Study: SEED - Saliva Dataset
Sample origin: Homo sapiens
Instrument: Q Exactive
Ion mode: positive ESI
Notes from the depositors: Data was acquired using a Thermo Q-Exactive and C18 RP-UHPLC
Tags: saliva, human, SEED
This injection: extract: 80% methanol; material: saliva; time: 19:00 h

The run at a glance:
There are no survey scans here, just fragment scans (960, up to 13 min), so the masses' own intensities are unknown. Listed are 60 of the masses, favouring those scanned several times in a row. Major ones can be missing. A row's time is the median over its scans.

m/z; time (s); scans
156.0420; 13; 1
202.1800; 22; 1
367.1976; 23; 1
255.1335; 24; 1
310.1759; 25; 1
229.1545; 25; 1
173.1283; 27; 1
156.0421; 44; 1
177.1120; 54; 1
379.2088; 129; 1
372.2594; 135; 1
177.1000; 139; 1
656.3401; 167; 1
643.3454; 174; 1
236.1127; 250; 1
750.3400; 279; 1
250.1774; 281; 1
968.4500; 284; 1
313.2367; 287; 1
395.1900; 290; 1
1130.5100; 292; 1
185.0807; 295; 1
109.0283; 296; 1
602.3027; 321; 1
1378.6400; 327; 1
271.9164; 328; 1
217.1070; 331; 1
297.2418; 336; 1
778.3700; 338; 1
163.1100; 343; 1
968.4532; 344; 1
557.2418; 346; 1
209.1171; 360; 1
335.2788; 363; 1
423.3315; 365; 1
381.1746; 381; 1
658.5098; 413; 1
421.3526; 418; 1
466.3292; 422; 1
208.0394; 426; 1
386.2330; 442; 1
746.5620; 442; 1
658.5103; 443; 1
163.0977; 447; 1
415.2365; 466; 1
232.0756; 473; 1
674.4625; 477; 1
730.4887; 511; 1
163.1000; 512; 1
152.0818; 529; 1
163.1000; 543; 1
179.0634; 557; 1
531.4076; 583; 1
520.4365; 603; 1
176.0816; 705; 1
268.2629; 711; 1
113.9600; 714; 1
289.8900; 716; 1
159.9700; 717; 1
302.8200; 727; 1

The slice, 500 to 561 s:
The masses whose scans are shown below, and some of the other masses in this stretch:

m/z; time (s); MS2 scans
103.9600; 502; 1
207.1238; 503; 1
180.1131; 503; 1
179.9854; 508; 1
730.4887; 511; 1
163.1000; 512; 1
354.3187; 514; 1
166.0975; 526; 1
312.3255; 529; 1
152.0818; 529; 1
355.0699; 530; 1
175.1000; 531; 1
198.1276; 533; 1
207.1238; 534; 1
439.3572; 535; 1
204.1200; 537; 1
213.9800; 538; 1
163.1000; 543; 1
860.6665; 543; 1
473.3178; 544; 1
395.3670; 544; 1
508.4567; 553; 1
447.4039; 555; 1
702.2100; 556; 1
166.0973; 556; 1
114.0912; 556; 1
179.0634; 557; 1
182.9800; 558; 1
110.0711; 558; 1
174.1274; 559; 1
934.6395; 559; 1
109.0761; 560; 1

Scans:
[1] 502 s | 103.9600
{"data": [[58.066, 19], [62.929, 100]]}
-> Reads as inorganic or metal-containing ion. A better scan would help confirm this. (p = 0.78)

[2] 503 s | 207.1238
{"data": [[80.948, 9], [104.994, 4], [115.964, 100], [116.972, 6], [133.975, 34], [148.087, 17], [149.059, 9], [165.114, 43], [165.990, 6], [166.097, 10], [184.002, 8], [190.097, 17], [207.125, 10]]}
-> The ion is C10H15N4O+. A better scan would help confirm this. Some main peaks are unassigned, so the spectrum may be mixed.

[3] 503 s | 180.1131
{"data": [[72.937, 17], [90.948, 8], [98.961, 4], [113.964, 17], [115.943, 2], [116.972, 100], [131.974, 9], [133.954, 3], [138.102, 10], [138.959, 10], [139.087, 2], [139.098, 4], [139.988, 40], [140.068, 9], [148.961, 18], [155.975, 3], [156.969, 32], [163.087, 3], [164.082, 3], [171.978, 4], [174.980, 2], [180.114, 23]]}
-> Tentative composition C9H14N3O+. The call may need more than this one scan. Some main peaks are unassigned, so the spectrum may be mixed.

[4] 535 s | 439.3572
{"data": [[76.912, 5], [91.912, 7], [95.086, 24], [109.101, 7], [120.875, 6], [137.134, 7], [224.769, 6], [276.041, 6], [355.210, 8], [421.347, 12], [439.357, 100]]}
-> Tentative composition C30H47O2+.

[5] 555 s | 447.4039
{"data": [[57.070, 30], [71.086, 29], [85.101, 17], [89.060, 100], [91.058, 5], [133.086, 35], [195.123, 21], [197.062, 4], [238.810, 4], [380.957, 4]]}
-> [M+H]+ of C26H54O5; a weak lead is 2-[2-[2-(2-octadecoxyethoxy)ethoxy]ethoxy]ethanol, CCCCCCCCCCCCCCCCCCOCCOCCOCCOCCO or something close to it. (p = 0.53). Likely class: Organooxygen compounds.
Peaks:
  57.070: C4H9+
  71.086: C5H11+
  85.101: C6H13+
  195.123: C8H19O5+

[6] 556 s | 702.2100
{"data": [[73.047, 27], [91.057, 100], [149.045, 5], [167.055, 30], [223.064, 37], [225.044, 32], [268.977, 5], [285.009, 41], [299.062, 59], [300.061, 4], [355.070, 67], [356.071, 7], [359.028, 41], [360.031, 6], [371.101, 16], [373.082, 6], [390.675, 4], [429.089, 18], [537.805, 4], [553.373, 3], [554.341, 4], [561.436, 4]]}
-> Reads as siloxane background ion. (p = 0.95)

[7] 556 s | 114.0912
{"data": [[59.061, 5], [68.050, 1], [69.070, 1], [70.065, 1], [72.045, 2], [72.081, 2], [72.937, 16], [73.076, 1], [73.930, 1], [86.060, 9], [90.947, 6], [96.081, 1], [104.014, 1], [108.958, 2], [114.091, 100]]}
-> The ion is C6H12NO+.

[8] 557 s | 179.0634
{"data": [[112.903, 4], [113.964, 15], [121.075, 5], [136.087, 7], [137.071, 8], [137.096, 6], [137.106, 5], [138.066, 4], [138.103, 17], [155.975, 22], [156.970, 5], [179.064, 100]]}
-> Unassigned.

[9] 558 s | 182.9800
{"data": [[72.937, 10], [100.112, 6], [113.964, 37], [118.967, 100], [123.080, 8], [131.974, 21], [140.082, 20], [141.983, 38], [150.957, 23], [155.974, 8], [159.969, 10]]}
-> Reads as inorganic or metal-containing ion. (p = 0.80)

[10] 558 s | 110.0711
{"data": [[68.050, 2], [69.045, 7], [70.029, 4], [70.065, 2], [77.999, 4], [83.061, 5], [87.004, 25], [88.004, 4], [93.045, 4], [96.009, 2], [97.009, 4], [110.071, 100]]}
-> Tentative composition C5H8N3+. A better scan would help confirm this.

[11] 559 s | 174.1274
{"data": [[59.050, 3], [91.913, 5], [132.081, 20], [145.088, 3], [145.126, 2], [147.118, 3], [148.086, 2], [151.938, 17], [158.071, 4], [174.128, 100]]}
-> Ion C12H16N+, likely [M+H]+ of C12H15N; structure open.

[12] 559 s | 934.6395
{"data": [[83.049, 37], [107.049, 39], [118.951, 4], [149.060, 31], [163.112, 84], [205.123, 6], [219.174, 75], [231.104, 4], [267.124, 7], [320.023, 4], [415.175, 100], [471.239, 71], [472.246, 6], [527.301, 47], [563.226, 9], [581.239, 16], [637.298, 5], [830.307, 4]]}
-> [M+NH4]+ of C56H84O10; best candidate, uncertain: CC(C)(C)c1cc(CCC(=O)OCC(CO)(COC(=O)CCc2cc(C(C)(C)C)c(O)c(C(C)(C)C)c2)COC(=O)CCc2cc(C(C)(C)C)c(O)c(C(C)(C)C)c2)cc(C(C)(C)C)c1O. (p = 0.66). Likely class: Benzene and substituted derivatives.
Possible structures for C56H84O10 [M+NH4]+ (probability):
  CC(C)(C)c1cc(CCC(=O)OCC(CO)(COC(=O)CCc2cc(C(C)(C)C)c(O)c(C(C)(C)C)c2)COC(=O)CCc2cc(C(C)(C)C)c(O)c(C(C)(C)C)c2)cc(C(C)(C)C)c1O, p=0.66
  none of these, p=0.34
Peaks:
  83.049: C5H7O+
  107.049: C7H7O+
  149.060: C9H9O2+
  163.112: C11H15O+
  205.123: C13H17O2+
  219.174: C15H23O+
  267.124: C14H19O5+
  415.175: C23H27O7+
  471.239: C27H35O7+
  527.301: C31H43O7+
  581.239: C32H37O10+

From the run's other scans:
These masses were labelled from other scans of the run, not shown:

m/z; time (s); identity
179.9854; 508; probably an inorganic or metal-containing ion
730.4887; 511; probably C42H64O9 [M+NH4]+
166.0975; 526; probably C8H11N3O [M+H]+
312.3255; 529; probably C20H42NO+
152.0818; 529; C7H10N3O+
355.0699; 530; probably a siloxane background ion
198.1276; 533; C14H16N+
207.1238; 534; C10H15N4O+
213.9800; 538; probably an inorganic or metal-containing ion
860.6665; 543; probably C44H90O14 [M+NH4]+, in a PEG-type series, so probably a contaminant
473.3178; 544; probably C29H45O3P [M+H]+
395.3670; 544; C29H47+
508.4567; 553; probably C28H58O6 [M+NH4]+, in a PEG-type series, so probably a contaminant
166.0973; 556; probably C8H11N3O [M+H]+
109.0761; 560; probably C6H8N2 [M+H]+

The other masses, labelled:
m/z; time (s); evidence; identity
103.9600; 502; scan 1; probably an inorganic or metal-containing ion
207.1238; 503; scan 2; probably C10H15N4O+ (the spectrum may be mixed)
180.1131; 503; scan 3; tentatively C9H14N3O+ (the spectrum may be mixed)
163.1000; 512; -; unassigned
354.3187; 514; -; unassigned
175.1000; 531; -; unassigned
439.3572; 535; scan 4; tentatively C30H47O2+
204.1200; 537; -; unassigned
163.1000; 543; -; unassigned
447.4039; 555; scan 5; tentatively 2-[2-[2-(2-octadecoxyethoxy)ethoxy]ethoxy]ethanol or an isomer, C26H54O5 [M+H]+, usually a lab contaminant
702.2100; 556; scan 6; probably a siloxane background ion
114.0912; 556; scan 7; probably C6H12NO+
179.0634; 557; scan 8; unassigned
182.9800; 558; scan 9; probably an inorganic or metal-containing ion
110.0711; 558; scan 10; tentatively C5H8N3+
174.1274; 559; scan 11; probably C12H15N [M+H]+
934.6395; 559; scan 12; tentatively CC(C)(C)c1cc(CCC(=O)OCC(CO)(COC(=O)CCc2cc(C(C)(C)C)c(O)c(C(C)(C)C)c2)COC(=O)CCc2cc(C(C)(C)C)c(O)c(C(C)(C)C)c2)cc(C(C)(C)C)c1O, C56H84O10 [M+NH4]+, usually a lab contaminant